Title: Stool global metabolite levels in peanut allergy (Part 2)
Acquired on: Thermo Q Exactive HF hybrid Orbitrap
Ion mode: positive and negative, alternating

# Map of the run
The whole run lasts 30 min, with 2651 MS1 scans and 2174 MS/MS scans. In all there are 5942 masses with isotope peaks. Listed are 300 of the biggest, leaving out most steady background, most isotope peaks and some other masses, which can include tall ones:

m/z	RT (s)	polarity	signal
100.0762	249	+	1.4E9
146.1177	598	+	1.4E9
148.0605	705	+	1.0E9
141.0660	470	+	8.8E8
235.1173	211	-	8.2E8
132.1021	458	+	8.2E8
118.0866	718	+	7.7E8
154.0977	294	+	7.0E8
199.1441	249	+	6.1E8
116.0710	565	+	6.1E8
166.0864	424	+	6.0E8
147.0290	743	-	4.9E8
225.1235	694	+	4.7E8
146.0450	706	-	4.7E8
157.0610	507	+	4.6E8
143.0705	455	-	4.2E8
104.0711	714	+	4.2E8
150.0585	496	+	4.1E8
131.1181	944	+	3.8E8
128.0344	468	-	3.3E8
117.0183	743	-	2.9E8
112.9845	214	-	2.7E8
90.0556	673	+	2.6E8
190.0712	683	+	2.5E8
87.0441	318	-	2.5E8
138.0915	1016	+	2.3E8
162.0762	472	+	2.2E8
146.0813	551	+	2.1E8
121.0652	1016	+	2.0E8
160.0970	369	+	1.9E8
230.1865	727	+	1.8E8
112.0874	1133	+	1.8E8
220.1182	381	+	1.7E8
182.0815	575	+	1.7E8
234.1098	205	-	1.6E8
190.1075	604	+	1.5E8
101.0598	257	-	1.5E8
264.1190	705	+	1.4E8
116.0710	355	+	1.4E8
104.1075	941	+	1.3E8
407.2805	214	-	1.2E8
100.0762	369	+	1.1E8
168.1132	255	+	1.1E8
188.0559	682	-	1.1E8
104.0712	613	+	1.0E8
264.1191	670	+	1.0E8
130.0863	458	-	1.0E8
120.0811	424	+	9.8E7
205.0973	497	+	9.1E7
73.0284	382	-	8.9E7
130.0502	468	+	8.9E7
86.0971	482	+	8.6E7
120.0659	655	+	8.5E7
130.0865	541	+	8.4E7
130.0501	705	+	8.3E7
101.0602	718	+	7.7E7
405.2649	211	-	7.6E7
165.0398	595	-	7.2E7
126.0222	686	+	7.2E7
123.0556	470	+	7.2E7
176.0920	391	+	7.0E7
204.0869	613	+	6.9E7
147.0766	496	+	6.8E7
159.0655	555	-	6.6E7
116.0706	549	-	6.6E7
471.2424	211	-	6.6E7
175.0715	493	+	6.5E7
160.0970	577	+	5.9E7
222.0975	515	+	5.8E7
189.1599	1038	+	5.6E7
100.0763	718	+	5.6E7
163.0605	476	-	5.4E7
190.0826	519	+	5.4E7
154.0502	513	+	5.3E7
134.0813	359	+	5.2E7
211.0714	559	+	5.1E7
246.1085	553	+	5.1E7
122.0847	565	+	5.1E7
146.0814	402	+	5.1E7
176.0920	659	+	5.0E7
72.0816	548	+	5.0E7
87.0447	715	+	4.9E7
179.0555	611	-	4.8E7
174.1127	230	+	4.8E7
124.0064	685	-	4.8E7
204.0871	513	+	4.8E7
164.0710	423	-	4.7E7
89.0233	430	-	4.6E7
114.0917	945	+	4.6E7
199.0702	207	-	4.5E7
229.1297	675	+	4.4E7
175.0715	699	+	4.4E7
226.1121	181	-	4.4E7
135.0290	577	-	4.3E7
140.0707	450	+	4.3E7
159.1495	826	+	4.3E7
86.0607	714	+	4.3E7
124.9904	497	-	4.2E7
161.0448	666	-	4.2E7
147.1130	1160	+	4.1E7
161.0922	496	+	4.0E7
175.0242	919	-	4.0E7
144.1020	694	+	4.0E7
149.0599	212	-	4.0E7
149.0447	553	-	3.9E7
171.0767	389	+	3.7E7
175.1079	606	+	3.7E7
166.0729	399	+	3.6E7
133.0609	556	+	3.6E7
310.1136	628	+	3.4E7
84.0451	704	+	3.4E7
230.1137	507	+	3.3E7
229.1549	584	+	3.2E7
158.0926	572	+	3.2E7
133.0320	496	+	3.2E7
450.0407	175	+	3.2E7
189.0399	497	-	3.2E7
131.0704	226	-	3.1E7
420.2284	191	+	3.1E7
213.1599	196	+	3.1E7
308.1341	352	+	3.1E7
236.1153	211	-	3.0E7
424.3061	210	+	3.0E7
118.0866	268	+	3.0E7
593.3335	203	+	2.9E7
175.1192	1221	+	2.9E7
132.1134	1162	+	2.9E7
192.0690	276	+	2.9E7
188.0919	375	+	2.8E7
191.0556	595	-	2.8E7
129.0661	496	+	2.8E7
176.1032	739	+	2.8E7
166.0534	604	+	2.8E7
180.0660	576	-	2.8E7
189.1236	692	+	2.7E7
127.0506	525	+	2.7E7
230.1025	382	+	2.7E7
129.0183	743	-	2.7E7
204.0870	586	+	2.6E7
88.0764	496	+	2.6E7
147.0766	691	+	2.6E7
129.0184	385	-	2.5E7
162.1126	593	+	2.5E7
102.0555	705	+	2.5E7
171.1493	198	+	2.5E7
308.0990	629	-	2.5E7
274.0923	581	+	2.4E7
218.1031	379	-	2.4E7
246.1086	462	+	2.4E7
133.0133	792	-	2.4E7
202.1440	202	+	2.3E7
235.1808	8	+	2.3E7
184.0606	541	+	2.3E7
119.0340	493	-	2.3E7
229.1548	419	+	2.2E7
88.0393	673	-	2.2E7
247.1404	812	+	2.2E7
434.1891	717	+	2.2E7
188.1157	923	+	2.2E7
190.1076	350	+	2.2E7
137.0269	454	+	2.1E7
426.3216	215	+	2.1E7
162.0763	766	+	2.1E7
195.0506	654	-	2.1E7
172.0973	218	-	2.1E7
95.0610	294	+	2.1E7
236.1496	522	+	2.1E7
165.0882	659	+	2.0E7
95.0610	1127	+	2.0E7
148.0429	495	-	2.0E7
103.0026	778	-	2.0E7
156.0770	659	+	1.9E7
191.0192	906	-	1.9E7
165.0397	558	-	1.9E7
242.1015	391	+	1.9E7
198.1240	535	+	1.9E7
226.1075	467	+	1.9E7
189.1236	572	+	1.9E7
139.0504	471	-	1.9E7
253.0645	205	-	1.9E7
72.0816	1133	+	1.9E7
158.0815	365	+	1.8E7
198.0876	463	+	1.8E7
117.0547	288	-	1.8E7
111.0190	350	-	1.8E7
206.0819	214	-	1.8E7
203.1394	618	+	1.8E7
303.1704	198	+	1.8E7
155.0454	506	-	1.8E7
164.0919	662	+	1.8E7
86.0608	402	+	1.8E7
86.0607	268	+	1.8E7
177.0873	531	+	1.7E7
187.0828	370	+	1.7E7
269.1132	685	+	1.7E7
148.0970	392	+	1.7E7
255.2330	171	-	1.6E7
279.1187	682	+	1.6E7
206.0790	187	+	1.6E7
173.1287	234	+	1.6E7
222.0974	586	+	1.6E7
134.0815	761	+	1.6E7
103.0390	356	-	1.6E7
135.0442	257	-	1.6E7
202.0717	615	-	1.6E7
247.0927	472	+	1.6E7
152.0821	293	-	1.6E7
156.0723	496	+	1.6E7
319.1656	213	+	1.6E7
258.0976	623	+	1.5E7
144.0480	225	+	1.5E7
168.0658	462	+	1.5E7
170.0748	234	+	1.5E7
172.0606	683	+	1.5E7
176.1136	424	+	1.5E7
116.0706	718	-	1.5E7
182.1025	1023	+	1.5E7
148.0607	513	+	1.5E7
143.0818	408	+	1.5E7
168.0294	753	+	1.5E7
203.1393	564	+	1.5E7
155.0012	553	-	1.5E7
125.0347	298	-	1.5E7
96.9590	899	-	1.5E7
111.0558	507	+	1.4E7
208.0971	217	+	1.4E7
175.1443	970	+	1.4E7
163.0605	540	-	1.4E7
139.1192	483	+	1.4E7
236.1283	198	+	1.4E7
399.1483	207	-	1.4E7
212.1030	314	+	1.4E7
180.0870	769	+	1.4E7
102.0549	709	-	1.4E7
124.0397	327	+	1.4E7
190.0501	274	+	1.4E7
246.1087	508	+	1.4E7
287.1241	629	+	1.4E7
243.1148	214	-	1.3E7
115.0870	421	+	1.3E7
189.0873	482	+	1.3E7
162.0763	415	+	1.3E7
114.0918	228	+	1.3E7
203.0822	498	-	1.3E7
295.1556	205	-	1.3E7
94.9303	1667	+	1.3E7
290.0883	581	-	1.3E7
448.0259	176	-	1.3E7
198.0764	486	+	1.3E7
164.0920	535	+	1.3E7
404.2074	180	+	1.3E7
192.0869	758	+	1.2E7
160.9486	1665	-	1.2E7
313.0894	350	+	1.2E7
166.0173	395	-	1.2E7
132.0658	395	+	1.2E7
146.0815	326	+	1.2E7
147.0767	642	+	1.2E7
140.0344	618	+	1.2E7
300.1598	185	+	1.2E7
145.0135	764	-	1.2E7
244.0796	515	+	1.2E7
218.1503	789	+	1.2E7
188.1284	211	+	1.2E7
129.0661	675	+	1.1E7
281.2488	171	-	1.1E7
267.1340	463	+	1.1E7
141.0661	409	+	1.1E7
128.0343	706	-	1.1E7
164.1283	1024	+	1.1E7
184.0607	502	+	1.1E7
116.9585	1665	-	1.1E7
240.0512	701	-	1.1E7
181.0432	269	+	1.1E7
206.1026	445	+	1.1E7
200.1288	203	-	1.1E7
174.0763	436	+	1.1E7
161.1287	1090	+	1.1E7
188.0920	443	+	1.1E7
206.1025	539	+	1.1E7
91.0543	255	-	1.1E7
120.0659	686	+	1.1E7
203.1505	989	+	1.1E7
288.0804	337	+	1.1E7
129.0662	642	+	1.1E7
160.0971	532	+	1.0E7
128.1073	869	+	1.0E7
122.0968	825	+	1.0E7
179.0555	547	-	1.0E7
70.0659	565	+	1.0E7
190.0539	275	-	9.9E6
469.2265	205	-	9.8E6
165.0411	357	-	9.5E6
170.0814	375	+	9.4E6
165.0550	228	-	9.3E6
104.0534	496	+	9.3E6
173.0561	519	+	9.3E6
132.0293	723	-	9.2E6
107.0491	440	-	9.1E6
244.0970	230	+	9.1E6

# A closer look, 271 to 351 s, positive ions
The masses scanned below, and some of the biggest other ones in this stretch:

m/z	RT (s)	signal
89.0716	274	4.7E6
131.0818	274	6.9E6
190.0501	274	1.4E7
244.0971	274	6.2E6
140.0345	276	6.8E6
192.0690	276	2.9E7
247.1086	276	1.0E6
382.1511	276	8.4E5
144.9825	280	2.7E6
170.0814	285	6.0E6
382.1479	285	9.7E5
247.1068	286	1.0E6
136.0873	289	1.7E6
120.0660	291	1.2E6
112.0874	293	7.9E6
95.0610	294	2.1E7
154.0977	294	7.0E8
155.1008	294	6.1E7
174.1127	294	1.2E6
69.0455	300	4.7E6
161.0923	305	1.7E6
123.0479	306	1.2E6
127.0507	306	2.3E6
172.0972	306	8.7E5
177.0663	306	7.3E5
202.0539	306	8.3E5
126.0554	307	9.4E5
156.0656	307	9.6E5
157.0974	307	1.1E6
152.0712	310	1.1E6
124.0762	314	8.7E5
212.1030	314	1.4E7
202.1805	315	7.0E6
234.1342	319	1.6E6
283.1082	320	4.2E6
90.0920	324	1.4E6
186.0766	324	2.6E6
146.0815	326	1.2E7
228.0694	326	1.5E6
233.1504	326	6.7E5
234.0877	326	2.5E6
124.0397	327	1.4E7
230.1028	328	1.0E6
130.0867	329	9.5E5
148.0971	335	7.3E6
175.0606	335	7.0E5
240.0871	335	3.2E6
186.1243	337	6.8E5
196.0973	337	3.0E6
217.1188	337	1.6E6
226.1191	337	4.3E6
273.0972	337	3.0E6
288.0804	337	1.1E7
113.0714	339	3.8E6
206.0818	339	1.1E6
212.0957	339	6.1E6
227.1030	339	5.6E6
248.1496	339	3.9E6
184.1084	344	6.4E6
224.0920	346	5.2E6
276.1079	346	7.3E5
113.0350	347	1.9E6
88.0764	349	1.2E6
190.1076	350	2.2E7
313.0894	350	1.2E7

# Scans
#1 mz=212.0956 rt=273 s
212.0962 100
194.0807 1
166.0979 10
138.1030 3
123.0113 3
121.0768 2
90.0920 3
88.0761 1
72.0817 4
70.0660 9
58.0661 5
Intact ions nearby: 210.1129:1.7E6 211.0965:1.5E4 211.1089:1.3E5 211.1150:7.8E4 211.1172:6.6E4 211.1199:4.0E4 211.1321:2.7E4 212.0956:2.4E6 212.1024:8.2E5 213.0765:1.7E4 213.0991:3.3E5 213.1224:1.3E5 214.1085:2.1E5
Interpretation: The ion is C7H18NO4S+. A better scan would help confirm this. Estimated probability 0.93.
Peak formulas, by exact mass: 58.0661: C3H8N+; 70.0660: C4H8N+; 72.0817: C4H10N+; 88.0761: C4H10NO+; 90.0920: C4H12NO+; 123.0113: C3H7O3S+ loss of C4H11NO; 212.0962: C7H18NO4S+ (precursor)
Ranked candidates for C7H17NO4S [M+H]+: C[N+](C)(CCO)CCCS(=O)(=O)[O-] (0.36); not listed (0.64)

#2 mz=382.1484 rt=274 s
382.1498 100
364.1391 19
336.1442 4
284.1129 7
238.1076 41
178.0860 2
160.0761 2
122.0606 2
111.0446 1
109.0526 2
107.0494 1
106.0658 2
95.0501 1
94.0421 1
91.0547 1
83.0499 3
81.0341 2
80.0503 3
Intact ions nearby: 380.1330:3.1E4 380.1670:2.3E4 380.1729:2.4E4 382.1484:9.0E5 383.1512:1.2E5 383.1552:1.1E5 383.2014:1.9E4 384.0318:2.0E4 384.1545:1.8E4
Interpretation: C18H24NO8+; most likely C18H23NO8 as [M+H]+. No structure assigned. Estimated probability 0.72.
Peak formulas, by exact mass: 80.0503: C5H6N+; 81.0341: C5H5O+; 83.0499: C5H7O+; 106.0658: C7H8N+; 122.0606: C7H8NO+; 160.0761: C10H10NO+; 178.0860: C10H12NO2+; 238.1076: C12H16NO4+; 284.1129: C13H18NO6+ loss of C5H6O2; 336.1442: C17H22NO6+ loss of CH2O2; 364.1391: C18H22NO7+ loss of H2O; 382.1498: C18H24NO8+ (precursor)

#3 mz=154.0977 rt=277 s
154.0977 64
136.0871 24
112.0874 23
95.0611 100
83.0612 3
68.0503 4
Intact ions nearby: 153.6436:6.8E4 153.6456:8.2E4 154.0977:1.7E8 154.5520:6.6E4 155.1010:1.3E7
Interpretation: [M+H]+, C7H11N3O, CC(O)=NCCc1cnc[nH]1, N-Acetylhistamine [level 2].
Peak formulas, by exact mass: 68.0503: C4H6N+ loss of C3H6N2O; 83.0612: C4H7N2+ (piece *Cc1cnc[nH]1); 95.0611: C5H7N2+ (piece *CCc1cnc[nH]1); 112.0874: C5H10N3+ loss of C2H2O; 136.0871: C7H10N3+ loss of H2O; 154.0977: C7H12N3O+ (precursor)

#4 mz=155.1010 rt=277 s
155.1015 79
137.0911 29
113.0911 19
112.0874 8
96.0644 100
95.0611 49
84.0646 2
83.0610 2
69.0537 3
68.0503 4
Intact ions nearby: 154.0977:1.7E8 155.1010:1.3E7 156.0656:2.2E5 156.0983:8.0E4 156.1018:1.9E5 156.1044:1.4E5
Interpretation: The ion is C7H12N3O+. The selected precursor is its M+1 isotope peak.

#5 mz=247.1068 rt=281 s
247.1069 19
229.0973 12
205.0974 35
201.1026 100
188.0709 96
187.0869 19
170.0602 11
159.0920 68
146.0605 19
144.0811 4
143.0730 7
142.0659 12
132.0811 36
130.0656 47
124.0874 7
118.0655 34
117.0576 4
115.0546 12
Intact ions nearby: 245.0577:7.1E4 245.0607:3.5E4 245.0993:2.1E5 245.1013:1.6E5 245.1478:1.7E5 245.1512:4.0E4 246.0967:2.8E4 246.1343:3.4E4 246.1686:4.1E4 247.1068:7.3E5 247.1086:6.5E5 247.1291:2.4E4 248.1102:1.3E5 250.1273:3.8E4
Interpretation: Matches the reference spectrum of N-Acetyltryptophan. Formula C13H14N2O3, ion [M+H]+, structure CC(=O)NC(Cc1c[nH]c2ccccc12)C(=O)O.
Peak formulas, by exact mass: 115.0546: C9H7+; 118.0655: C8H8N+ (piece *c1c[nH]c2ccccc12); 130.0656: C9H8N+ indolylmethyl (quinolinium); 132.0811: C9H10N+ (piece *Cc1c[nH]c2ccccc12); 142.0659: C10H8N+; 144.0811: C10H10N+; 146.0605: C9H8NO+; 159.0920: C10H11N2+ tryptophan immonium; 170.0602: C11H8NO+ loss of C2H7NO2; 187.0869: C11H11N2O+ loss of C2H4O2; 188.0709: C11H10NO2+ (piece *C(Cc1c[nH]c2ccccc12)C(=O)O); 201.1026: C12H13N2O+ loss of CH2O2; 205.0974: C11H13N2O2+ loss of C2H2O; 229.0973: C13H13N2O2+ loss of H2O; 247.1069: C13H15N2O3+ (precursor)

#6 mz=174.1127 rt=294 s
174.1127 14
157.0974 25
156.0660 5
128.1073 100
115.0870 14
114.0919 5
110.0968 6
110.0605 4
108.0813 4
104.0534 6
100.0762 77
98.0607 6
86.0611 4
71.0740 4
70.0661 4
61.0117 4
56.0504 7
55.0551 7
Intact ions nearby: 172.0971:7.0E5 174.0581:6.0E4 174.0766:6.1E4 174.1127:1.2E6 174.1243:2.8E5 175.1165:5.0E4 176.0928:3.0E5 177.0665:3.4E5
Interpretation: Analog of 1-Methylpiperidine-2-carboxylic acid (CN1CCCCC1C(=O)O); mass difference +30.0106, +CH2O. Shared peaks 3, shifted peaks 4. So [M+H]+ of C8H15NO3. The scaffold is a hypothesis.
Peak formulas, by exact mass: 55.0551: C4H7+; 56.0504: C3H6N+; 70.0661: C4H8N+; 86.0611: C4H8NO+ loss of C4H8O2; 98.0607: C5H8NO+ loss of C3H8O2; 100.0762: C5H10NO+ loss of C3H6O2; 114.0919: C6H12NO+ loss of C2H4O2; 128.1073: C7H14NO+ loss of CH2O2; 174.1127: C8H16NO3+ (precursor)

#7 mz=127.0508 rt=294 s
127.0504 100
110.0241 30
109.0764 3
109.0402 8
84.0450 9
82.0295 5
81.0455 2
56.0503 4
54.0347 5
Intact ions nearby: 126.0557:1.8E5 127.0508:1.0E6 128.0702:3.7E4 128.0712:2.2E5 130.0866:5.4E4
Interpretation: C5H6N2O2, seen as [M+H]+. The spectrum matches Thymine, c1(O)nc(O)ncc1C (MSI level 2).
Peak formulas, by exact mass: 54.0347: C3H4N+ loss of C2H3NO2; 56.0503: C3H6N+ loss of C2HNO2; 81.0455: C4H5N2+ loss of CH2O2; 82.0295: C4H4NO+ loss of CH3NO; 84.0450: C4H6NO+ loss of HNCO; 109.0402: C5H5N2O+ loss of H2O; 110.0241: C5H4NO2+ loss of NH3; 127.0504: C5H7N2O2+ (precursor)

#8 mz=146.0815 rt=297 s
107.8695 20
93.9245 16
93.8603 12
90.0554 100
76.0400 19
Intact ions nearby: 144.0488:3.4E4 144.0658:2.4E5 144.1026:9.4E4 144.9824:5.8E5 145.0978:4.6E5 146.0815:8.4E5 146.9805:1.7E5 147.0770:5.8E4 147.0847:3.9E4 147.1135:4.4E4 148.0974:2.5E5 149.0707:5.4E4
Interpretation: The ion is C6H12NO3+. Estimated probability 0.97.
Peak formulas, by exact mass: 76.0400: C2H6NO2+ loss of C4H6O; 90.0554: C3H8NO2+ loss of C3H4O

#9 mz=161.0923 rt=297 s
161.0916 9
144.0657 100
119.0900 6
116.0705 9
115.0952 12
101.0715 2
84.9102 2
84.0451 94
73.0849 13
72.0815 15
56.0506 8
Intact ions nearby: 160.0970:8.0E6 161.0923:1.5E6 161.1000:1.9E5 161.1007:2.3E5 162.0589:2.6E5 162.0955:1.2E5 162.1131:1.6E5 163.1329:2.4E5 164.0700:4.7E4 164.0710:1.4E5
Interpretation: Tentatively Methyl 2,5-diamino-5-oxopentanoate, COC(=O)C(N)CCC(N)=O (C6H12N2O3, [M+H]+). Estimated probability 0.62. Likely class: Carboxylic acids and derivatives.
Peak formulas, by exact mass: 56.0506: C3H6N+; 72.0815: C4H10N+ loss of C2H3NO3; 84.0451: C4H6NO+ loss of C2H7NO2; 116.0705: C5H10NO2+ loss of CH3NO; 144.0657: C6H10NO3+ loss of NH3; 161.0916: C6H13N2O3+ (precursor)
Ranked candidates for C6H12N2O3 [M+H]+: Methyl 2,5-diamino-5-oxopentanoate, COC(=O)C(N)CCC(N)=O (0.62); not listed (0.38)

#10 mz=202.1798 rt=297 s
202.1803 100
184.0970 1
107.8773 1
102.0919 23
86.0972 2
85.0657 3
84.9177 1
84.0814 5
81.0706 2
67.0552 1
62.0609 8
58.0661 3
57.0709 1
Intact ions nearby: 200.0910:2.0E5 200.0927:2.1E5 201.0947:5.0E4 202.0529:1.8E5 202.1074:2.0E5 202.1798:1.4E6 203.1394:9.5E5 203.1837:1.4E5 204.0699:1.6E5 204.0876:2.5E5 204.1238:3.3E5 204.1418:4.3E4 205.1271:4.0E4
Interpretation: [M+H]+ of 4-Hydroxy-1-(2-hydroxyethyl)-2,2,6,6-tetramethylpiperidine (C11H23NO2); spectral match. CC1(C)CC(O)CC(C)(C)N1CCO.
Peak formulas, by exact mass: 58.0661: C3H8N+; 62.0609: C2H8NO+; 67.0552: C5H7+; 81.0706: C6H9+; 84.0814: C5H10N+ tetrahydropyridinium (piperidine type); 85.0657: C5H9O+; 102.0919: C5H12NO+; 202.1803: C11H24NO2+ (precursor)

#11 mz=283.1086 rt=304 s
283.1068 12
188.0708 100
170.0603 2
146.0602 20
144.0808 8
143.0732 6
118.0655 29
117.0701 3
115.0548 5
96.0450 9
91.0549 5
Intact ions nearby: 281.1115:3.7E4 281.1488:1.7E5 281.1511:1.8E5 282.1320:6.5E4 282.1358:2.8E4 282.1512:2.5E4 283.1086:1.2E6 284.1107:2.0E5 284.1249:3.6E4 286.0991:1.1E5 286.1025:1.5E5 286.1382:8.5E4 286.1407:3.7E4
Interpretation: The ion is C16H15N2O3+. Estimated probability 0.94.
Peak formulas, by exact mass: 91.0549: C7H7+; 96.0450: C5H6NO+; 115.0548: C9H7+; 118.0655: C8H8N+; 144.0808: C10H10N+; 146.0602: C9H8NO+; 188.0708: C11H10NO2+ loss of C5H5NO; 283.1068: C16H15N2O3+ (precursor)
Ranked candidates for C16H15N2O3 [M]+: O=C(O)C(Cc1c[nH]c2ccccc12)[n+]1cccc(O)c1 (in silico) (0.23); not listed (0.77)

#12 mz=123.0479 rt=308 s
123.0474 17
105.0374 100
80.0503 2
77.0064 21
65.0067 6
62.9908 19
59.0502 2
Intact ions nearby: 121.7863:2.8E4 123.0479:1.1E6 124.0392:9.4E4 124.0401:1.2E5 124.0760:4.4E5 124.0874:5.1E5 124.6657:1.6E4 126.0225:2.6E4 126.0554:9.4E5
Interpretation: C4H11O2S+; most likely C4H10O2S as [M+H]+. No structure assigned. Estimated probability 0.93.
Peak formulas, by exact mass: 62.9908: CH3OS+ loss of C3H8O; 65.0067: CH5OS+ loss of C3H6O; 77.0064: C2H5OS+ loss of C2H6O; 105.0374: C4H9OS+ loss of H2O; 123.0474: C4H11O2S+ (precursor)
Ranked candidates for C4H10O2S [M+H]+: 3-methylsulfinylpropan-1-ol, C[S+]([O-])CCCO (in silico) (0.09); Thiodiglycol, OCCSCCO (0.03); not listed (0.88)

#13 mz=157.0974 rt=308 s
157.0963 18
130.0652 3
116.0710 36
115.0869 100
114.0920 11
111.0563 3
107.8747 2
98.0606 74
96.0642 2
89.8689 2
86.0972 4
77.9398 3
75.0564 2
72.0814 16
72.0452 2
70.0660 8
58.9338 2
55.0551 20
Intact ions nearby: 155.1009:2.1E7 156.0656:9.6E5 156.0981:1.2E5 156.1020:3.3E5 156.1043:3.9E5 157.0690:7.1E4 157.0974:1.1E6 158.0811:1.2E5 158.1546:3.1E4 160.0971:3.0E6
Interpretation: The ion is C7H13N2O2+. Estimated probability 1.00.
Peak formulas, by exact mass: 55.0551: C4H7+; 70.0660: C4H8N+ loss of C3H5NO2; 72.0814: C4H10N+ loss of C3H3NO2; 98.0606: C5H8NO+ loss of C2H5NO; 114.0920: C6H12NO+ loss of HNCO; 115.0869: C5H11N2O+ loss of C2H2O; 116.0710: C5H10NO2+ loss of C2H3N; 157.0963: C7H13N2O2+ (precursor)

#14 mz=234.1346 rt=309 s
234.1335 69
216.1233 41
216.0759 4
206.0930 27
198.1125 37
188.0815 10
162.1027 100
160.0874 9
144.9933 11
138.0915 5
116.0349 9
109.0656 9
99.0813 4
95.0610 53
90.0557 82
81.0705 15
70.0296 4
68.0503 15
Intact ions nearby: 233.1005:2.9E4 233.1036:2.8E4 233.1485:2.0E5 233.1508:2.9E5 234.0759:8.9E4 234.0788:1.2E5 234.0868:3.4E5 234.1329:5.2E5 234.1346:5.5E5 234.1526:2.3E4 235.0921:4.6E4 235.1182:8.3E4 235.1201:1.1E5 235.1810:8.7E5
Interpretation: The ion is C10H20NO5+. A better scan would help confirm this. The spectrum may be mixed.

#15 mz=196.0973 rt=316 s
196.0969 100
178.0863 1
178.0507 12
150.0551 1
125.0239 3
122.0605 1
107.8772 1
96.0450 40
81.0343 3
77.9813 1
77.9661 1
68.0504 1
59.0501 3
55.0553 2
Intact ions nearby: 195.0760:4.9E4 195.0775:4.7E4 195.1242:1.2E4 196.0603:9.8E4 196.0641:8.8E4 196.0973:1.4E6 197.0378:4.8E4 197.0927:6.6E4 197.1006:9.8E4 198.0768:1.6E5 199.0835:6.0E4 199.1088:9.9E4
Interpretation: The ion is C10H14NO3+. Estimated probability 0.99.
Peak formulas, by exact mass: 55.0553: C4H7+; 59.0501: C3H7O+; 81.0343: C5H5O+; 96.0450: C5H6NO+; 125.0239: C6H5O3+ loss of C4H9N; 196.0969: C10H14NO3+ (precursor)
Ranked candidates for C10H13NO3 [M+H]+: 5-(4-oxo-1-pyridinyl)pentanoic acid, O=C(O)CCCCn1ccc(=O)cc1 (0.18); 5-(2-oxo-1-pyridinyl)pentanoic acid, O=C(O)CCCCn1ccccc1=O (0.04); not listed (0.78)

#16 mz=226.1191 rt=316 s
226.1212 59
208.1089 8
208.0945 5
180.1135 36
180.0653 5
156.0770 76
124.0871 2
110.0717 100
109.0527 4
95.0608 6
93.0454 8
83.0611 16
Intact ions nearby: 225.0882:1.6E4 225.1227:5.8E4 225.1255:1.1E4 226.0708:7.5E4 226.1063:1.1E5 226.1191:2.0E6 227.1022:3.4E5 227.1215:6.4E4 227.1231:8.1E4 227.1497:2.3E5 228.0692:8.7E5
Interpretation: C10H15N3O3, seen as [M+H]+. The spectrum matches C4:0 N-Acyl Histidine, CCCC(=O)NC(Cc1c[nH]cn1)C(=O)O (MSI level 2).
Peak formulas, by exact mass: 83.0611: C4H7N2+ (piece *Cc1c[nH]cn1); 93.0454: C5H5N2+; 95.0608: C5H7N2+; 110.0717: C5H8N3+ histidine immonium; 156.0770: C6H10N3O2+ (piece *NC(Cc1c[nH]cn1)C(=O)O); 180.1135: C9H14N3O+ loss of CH2O2; 208.1089: C10H14N3O2+ loss of H2O; 226.1212: C10H16N3O3+ (precursor)

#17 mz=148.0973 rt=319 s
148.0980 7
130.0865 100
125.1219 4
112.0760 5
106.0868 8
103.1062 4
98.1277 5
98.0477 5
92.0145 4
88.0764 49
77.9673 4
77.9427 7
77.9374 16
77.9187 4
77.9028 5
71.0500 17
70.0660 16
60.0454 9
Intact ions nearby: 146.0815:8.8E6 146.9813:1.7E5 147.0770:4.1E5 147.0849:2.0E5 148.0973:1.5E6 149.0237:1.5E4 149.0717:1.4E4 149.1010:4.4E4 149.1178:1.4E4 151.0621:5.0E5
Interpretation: The ion is C6H14NO3+. Estimated probability 1.00.
Peak formulas, by exact mass: 60.0454: C2H6NO+ loss of C4H8O2; 70.0660: C4H8N+ loss of C2H6O3; 71.0500: C4H7O+ loss of C2H7NO2; 88.0764: C4H10NO+ loss of C2H4O2; 106.0868: C4H12NO2+ loss of C2H2O; 112.0760: C6H10NO+ loss of 2 H2O; 130.0865: C6H12NO2+ loss of H2O; 148.0980: C6H14NO3+ (precursor)

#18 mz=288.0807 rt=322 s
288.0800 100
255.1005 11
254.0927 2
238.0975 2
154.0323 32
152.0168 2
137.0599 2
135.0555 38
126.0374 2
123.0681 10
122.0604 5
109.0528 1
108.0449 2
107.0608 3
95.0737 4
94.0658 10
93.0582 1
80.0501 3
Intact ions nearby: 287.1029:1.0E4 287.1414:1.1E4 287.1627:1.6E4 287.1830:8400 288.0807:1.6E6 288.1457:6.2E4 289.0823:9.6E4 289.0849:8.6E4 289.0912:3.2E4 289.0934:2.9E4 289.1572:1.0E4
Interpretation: [M+H]+ of C14H13N3O2S; a weak lead is Cc1c(CSc2nc3ccc(O)cc3[nH]2)[nH]ccc1=O or something close to it. Estimated probability 0.51.
Peak formulas, by exact mass: 80.0501: C5H6N+; 94.0658: C6H8N+; 107.0608: C6H7N2+; 108.0449: C6H6NO+; 122.0604: C7H8NO+; 123.0681: C7H9NO+•; 126.0374: C6H8NS+; 135.0555: C7H7N2O+; 152.0168: C7H6NOS+; 154.0323: C7H8NOS+; 238.0975: C14H12N3O+ loss of H2OS; 254.0927: C14H12N3O2+ loss of H2S; 255.1005: C14H13N3O2+•; 288.0800: C14H14N3O2S+ (precursor)
Ranked candidates for C14H13N3O2S [M+H]+: Cc1c(CSc2nc3ccc(O)cc3[nH]2)[nH]ccc1=O (0.24); Cc1c(O)ccnc1CSc1nc2c(O)cccc2[nH]1 (in silico) (0.07); not listed (0.69)

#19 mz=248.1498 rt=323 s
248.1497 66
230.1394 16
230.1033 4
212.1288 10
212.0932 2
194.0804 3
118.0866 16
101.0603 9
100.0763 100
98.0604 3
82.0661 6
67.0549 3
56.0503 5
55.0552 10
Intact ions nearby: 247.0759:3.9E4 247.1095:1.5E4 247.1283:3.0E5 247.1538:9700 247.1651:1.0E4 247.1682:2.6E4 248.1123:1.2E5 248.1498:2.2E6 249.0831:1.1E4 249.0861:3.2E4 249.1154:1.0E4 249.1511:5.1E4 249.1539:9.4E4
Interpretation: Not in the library, but it fragments like Hopantenic acid (CC(C)(CO)C(O)C(=O)NCCCC(=O)O) offset by +14.0157 = +CH2. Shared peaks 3, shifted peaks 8. Formula C11H21NO5, [M+H]+. Likely change: one more CH2 (methylated form or homolog). Treat the relationship as a lead only.
Peak formulas, by exact mass: 67.0549: C5H7+; 98.0604: C5H8NO+; 100.0763: C5H10NO+; 101.0603: C5H9O2+; 118.0866: C5H12NO2+; 212.1288: C11H18NO3+ loss of 2 H2O; 230.1394: C11H20NO4+ loss of H2O; 248.1497: C11H22NO5+ (precursor)

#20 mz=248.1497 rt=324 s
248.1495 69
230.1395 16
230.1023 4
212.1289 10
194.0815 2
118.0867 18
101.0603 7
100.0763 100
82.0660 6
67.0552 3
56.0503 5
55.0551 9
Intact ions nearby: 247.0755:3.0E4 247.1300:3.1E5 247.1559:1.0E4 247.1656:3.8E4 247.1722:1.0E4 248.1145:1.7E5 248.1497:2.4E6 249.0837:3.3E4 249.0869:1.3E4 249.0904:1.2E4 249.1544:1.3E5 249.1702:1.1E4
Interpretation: C11H22NO5+; most likely C11H21NO5 as [M+H]+. No structure assigned. Estimated probability 0.98.
Peak formulas, by exact mass: 55.0551: C4H7+; 56.0503: C3H6N+; 82.0660: C5H8N+; 100.0763: C5H10NO+; 101.0603: C5H9O2+; 118.0867: C5H12NO2+; 212.1289: C11H18NO3+ loss of 2 H2O; 230.1395: C11H20NO4+ loss of H2O; 248.1495: C11H22NO5+ (precursor)
Ranked candidates for C11H21NO5 [M+H]+: 5-[(2,4-dihydroxy-3,3-dimethylbutanoyl)amino]pentanoic acid, CC(C)(CO)C(O)C(=O)NCCCCC(=O)O (in silico) (0.21); not listed (0.79)

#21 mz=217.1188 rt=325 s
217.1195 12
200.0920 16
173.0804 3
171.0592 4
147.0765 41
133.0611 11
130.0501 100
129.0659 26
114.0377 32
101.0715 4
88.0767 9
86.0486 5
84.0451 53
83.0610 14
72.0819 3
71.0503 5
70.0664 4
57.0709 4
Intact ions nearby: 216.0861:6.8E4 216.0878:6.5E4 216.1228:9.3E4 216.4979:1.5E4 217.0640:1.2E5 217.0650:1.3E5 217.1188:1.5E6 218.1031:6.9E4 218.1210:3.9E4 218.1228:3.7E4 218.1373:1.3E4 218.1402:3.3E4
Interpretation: [M+H]+ of C9H16N2O4; a weak lead is butyrylglutamine, CCCC(=O)NC(CCC(N)=O)C(=O)O or something close to it. Estimated probability 0.58. Likely class: Carboxylic acids and derivatives.
Peak formulas, by exact mass: 57.0709: C4H9+; 71.0503: C4H7O+; 83.0610: C4H7N2+; 84.0451: C4H6NO+; 88.0767: C4H10NO+; 101.0715: C4H9N2O+; 129.0659: C5H9N2O2+ loss of C4H8O2; 130.0501: C5H8NO3+ loss of C4H9NO; 133.0611: C4H9N2O3+ loss of C5H8O; 147.0765: C5H11N2O3+ loss of C4H6O; 200.0920: C9H14NO4+ loss of NH3; 217.1195: C9H17N2O4+ (precursor)
Ranked candidates for C9H16N2O4 [M+H]+: butyrylglutamine, CCCC(=O)NC(CCC(N)=O)C(=O)O (0.19); not listed (0.81)

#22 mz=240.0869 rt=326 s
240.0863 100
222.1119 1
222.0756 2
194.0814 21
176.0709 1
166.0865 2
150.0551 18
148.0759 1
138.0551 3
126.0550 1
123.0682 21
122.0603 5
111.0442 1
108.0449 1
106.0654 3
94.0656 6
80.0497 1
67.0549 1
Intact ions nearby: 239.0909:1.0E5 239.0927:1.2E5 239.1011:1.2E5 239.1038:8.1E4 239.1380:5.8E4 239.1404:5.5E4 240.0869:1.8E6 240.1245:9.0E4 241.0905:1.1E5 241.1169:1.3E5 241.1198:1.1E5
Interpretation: C11H14NO5+; most likely C11H13NO5 as [M+H]+. No structure assigned. Estimated probability 0.82.
Peak formulas, by exact mass: 67.0549: C5H7+; 94.0656: C6H8N+; 106.0654: C7H8N+; 108.0449: C6H6NO+; 111.0442: C6H7O2+; 122.0603: C7H8NO+; 123.0682: C7H9NO+•; 138.0551: C7H8NO2+; 148.0759: C9H10NO+ loss of C2H4O4; 150.0551: C8H8NO2+ loss of C3H6O3; 166.0865: C9H12NO2+ loss of C2H2O3; 176.0709: C10H10NO2+ loss of CH2O2 + H2O; 194.0814: C10H12NO3+ loss of CH2O2; 222.0756: C11H12NO4+ loss of H2O; 240.0863: C11H14NO5+ (precursor)

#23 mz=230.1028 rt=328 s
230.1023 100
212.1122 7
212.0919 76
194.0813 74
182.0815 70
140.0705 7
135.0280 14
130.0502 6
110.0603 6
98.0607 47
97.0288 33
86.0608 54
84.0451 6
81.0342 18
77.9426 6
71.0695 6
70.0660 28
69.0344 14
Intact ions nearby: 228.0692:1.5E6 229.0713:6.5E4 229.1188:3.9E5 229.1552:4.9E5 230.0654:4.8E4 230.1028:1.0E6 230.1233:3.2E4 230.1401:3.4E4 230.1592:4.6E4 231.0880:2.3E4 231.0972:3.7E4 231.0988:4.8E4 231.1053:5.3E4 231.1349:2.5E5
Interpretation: The ion is C10H16NO5+. Estimated probability 1.00.
Peak formulas, by exact mass: 69.0344: C4H5O+; 70.0660: C4H8N+; 81.0342: C5H5O+; 84.0451: C4H6NO+; 86.0608: C4H8NO+; 97.0288: C5H5O2+; 98.0607: C5H8NO+; 110.0603: C6H8NO+; 130.0502: C5H8NO3+; 140.0705: C7H10NO2+ loss of C3H6O3; 182.0815: C9H12NO3+ loss of CH4O2; 194.0813: C10H12NO3+ loss of 2 H2O; 212.0919: C10H14NO4+ loss of H2O; 230.1023: C10H16NO5+ (precursor)
Ranked candidates for C10H17NO6 [M+H-H2O]+: 1-[(2,3,4,5-tetrahydroxyoxan-2-yl)methyl]pyrrolidin-2-one, O=C1CCCN1CC1(O)OCC(O)C(O)C1O (0.15); O=C1CCCN1CC1(O)OC(CO)C(O)C1O (in silico) (0.08); not listed (0.77)

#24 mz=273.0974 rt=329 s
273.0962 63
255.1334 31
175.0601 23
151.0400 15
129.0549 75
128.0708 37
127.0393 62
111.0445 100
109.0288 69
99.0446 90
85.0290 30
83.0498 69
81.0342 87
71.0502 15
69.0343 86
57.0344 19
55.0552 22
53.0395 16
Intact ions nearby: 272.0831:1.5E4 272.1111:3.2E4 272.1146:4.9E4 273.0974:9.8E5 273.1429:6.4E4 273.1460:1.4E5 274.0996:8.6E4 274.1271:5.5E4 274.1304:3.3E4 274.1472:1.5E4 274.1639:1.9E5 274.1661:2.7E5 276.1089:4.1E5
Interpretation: The ion is C12H17O7+. Estimated probability 1.00.
Peak formulas, by exact mass: 53.0395: C4H5+; 55.0552: C4H7+; 57.0344: C3H5O+; 69.0343: C4H5O+; 71.0502: C4H7O+; 81.0342: C5H5O+; 83.0498: C5H7O+; 85.0290: C4H5O2+; 99.0446: C5H7O2+; 109.0288: C6H5O2+; 111.0445: C6H7O2+; 127.0393: C6H7O3+; 129.0549: C6H9O3+; 151.0400: C8H7O3+; 175.0601: C7H11O5+ loss of C5H6O2; 273.0962: C12H17O7+ (precursor)

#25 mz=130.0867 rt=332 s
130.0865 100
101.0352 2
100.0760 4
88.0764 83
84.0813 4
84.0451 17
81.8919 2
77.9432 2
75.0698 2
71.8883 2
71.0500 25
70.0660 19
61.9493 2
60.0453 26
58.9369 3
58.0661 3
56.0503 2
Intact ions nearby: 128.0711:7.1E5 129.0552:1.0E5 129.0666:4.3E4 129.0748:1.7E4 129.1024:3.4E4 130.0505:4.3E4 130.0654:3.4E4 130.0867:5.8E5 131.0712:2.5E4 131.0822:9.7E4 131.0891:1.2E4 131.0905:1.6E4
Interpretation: The ion is C6H12NO2+. Estimated probability 1.00.
Peak formulas, by exact mass: 60.0453: C2H6NO+ loss of C4H6O; 70.0660: C4H8N+ loss of C2H4O2; 71.0500: C4H7O+ loss of C2H5NO; 84.0451: C4H6NO+ loss of C2H6O; 84.0813: C5H10N+ loss of CH2O2; 88.0764: C4H10NO+ loss of C2H2O; 100.0760: C5H10NO+ loss of CH2O; 130.0865: C6H12NO2+ (precursor)

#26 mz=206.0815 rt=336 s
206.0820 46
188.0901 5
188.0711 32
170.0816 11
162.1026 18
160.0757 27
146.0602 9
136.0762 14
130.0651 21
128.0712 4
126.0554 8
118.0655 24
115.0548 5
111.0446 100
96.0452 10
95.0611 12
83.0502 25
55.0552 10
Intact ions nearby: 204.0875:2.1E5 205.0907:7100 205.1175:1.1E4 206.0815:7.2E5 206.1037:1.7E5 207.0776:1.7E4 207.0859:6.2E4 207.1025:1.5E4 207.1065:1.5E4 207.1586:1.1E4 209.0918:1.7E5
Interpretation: C11H12NO3+; most likely C11H11NO3 as [M+H]+. No structure assigned. Estimated probability 0.82.
Peak formulas, by exact mass: 55.0552: C4H7+; 83.0502: C5H7O+; 96.0452: C5H6NO+; 111.0446: C6H7O2+ loss of C5H5NO; 115.0548: C9H7+ loss of C2H5NO3; 118.0655: C8H8N+ loss of C3H4O3; 126.0554: C6H8NO2+ loss of C5H4O; 130.0651: C9H8N+ loss of C2H4O3; 136.0762: C8H10NO+ loss of C3H2O2; 146.0602: C9H8NO+ loss of C2H4O2; 160.0757: C10H10NO+ loss of CH2O2; 188.0711: C11H10NO2+ loss of H2O; 206.0820: C11H12NO3+ (precursor)
Ranked candidates for C11H11NO3 [M+H]+: Indolelactic acid, O=C(O)C(O)Cc1c[nH]c2ccccc12 (0.17); 1-[[5-(hydroxymethyl)furan-2-yl]methyl]pyridin-2-one, O=c1ccccn1Cc1ccc(CO)o1 (0.10); O=Cc1cccn1Cc1ccc(CO)o1 (in silico) (0.07); not listed (0.66)

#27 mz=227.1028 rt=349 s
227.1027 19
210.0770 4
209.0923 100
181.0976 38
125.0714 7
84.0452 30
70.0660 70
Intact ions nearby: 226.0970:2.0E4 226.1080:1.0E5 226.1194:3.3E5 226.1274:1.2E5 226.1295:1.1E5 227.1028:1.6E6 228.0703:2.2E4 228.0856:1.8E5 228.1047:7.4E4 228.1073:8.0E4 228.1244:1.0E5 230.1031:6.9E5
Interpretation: [M+H]+ of C10H14N2O4; a weak lead is Cyclo(Pro-Glu), O=C(O)CCC1NC(=O)C2CCCN2C1=O or something close to it. Estimated probability 0.57. Likely class: Carboxylic acids and derivatives.
Peak formulas, by exact mass: 70.0660: C4H8N+; 84.0452: C4H6NO+; 125.0714: C6H9N2O+; 181.0976: C9H13N2O2+ loss of CH2O2; 209.0923: C10H13N2O3+ loss of H2O; 227.1027: C10H15N2O4+ (precursor)

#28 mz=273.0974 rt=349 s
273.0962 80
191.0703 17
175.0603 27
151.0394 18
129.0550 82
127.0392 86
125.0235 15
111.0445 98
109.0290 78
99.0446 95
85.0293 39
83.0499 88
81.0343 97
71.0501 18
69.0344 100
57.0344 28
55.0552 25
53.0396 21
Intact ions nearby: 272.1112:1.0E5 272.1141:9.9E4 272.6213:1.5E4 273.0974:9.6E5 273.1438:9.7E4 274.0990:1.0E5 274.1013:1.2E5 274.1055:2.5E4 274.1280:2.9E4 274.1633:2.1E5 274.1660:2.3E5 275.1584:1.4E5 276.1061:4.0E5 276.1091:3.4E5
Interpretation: The ion is C12H17O7+. Estimated probability 0.95.
Peak formulas, by exact mass: 53.0396: C4H5+; 55.0552: C4H7+; 57.0344: C3H5O+; 69.0344: C4H5O+; 71.0501: C4H7O+; 81.0343: C5H5O+; 83.0499: C5H7O+; 85.0293: C4H5O2+; 99.0446: C5H7O2+; 109.0290: C6H5O2+; 111.0445: C6H7O2+; 125.0235: C6H5O3+; 127.0392: C6H7O3+; 129.0550: C6H9O3+; 151.0394: C8H7O3+; 175.0603: C7H11O5+ loss of C5H6O2; 191.0703: C11H11O3+; 273.0962: C12H17O7+ (precursor)

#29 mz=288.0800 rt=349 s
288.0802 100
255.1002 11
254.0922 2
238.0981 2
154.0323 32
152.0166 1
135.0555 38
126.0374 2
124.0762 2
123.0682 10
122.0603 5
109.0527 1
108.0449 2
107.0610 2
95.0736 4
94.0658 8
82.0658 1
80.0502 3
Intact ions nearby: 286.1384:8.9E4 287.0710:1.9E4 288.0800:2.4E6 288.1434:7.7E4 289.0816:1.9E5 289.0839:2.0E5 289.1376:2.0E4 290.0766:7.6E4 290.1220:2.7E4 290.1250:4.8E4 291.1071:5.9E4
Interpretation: [M+H]+ of C14H13N3O2S; a weak lead is Cc1c(CSc2nc3ccc(O)cc3[nH]2)[nH]ccc1=O or something close to it. Estimated probability 0.51. Likely class: Benzimidazoles.
Peak formulas, by exact mass: 80.0502: C5H6N+; 94.0658: C6H8N+; 107.0610: C6H7N2+; 108.0449: C6H6NO+; 122.0603: C7H8NO+; 123.0682: C7H9NO+•; 124.0762: C7H10NO+; 126.0374: C6H8NS+; 135.0555: C7H7N2O+; 154.0323: C7H8NOS+; 238.0981: C14H12N3O+ loss of H2OS; 254.0922: C14H12N3O2+ loss of H2S; 255.1002: C14H13N3O2+•; 288.0802: C14H14N3O2S+ (precursor)
Ranked candidates for C14H13N3O2S [M+H]+: Cc1c(CSc2nc3ccc(O)cc3[nH]2)[nH]ccc1=O (0.24); Cc1c(O)ccnc1CSc1nc2c(O)cccc2[nH]1 (in silico) (0.07); not listed (0.69)

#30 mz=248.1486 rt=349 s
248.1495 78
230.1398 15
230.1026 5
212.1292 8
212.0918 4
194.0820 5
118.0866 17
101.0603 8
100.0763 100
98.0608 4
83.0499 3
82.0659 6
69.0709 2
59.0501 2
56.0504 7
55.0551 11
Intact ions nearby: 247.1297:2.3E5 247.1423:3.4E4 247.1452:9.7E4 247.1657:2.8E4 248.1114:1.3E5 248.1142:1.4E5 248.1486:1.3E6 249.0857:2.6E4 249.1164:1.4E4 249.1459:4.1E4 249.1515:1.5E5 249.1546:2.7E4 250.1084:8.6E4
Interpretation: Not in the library, but it fragments like Hopantenic acid (CC(C)(CO)C(O)C(=O)NCCCC(=O)O) offset by +14.0157 = +CH2. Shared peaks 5, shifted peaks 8. So [M+H]+ of C11H21NO5. Likely change: one more CH2 (methylated form or homolog). The link is tentative.
Peak formulas, by exact mass: 59.0501: C3H7O+; 69.0709: C5H9+; 83.0499: C5H7O+; 98.0608: C5H8NO+; 100.0763: C5H10NO+; 101.0603: C5H9O2+; 118.0866: C5H12NO2+; 212.1292: C11H18NO3+ loss of 2 H2O; 230.1398: C11H20NO4+ loss of H2O; 248.1495: C11H22NO5+ (precursor)

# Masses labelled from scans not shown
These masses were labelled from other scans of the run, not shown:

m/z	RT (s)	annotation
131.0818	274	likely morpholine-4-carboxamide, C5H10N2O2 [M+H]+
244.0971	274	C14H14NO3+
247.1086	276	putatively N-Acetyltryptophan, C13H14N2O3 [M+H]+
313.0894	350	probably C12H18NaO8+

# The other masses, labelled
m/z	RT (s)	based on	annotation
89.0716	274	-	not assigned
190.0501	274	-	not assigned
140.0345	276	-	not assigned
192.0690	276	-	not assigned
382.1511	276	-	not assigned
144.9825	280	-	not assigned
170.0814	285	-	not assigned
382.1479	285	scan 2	probably C18H23NO8 [M+H]+
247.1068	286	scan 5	putatively N-Acetyltryptophan, C13H14N2O3 [M+H]+
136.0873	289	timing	probably [M+H-H2O]+ of the molecule that gives 154.0977 (putatively N-Acetylhistamine)
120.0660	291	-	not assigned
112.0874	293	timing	probably an in-source fragment of the molecule that gives 154.0977 (putatively N-Acetylhistamine)
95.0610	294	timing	probably an in-source fragment of the molecule that gives 154.0977 (putatively N-Acetylhistamine)
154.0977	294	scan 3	putatively N-Acetylhistamine, C7H11N3O [M+H]+
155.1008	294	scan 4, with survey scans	probably an isotope peak of 154.0977
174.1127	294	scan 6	probably C8H15NO3 [M+H]+
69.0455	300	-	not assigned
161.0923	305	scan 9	tentatively Methyl 2,5-diamino-5-oxopentanoate, C6H12N2O3 [M+H]+
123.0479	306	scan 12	probably C4H10O2S [M+H]+
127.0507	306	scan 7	putatively Thymine, C5H6N2O2 [M+H]+
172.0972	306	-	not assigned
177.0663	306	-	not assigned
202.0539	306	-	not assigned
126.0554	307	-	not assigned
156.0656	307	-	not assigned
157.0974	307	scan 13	C7H13N2O2+
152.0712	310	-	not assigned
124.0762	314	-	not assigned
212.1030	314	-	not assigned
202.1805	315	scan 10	putatively 4-Hydroxy-1-(2-hydroxyethyl)-2,2,6,6-tetramethylpiperidine, C11H23NO2 [M+H]+, usually a lab contaminant
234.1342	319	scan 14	probably C10H20NO5+ (the spectrum may be mixed)
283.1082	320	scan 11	C16H15N2O3+
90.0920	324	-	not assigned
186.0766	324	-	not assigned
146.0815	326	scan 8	C6H12NO3+
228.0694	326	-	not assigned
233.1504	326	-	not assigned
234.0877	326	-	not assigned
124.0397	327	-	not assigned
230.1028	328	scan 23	C10H16NO5+
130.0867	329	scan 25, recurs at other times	C6H12NO2+ (perhaps background, or a peak's tail)
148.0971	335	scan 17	C6H14NO3+
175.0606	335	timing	probably an in-source fragment of the molecule that gives 273.0972 (C12H17O7+)
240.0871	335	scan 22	probably C11H13NO5 [M+H]+
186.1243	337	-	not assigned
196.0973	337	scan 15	C10H14NO3+
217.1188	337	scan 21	tentatively butyrylglutamine or an isomer, C9H16N2O4 [M+H]+
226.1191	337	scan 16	putatively C4:0 N-Acyl Histidine, C10H15N3O3 [M+H]+
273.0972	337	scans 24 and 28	C12H17O7+
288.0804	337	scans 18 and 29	tentatively Cc1c(CSc2nc3ccc(O)cc3[nH]2)[nH]ccc1=O or an isomer, C14H13N3O2S [M+H]+
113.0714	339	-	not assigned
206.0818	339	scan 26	probably C11H11NO3 [M+H]+
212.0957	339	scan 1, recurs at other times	probably C7H18NO4S+ (perhaps background, or a peak's tail)
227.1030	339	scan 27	tentatively Cyclo(Pro-Glu) or an isomer, C10H14N2O4 [M+H]+
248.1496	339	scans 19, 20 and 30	probably C11H21NO5 [M+H]+
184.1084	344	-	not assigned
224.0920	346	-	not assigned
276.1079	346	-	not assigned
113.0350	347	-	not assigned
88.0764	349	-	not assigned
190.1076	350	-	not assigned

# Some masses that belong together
- At 294 s, 4 masses probably come from one molecule, putatively N-Acetylhistamine (C7H11N3O): 154.0977 [M+H]+, 136.0873 [M+H-H2O]+, 95.0610 fragment and 112.0874 fragment.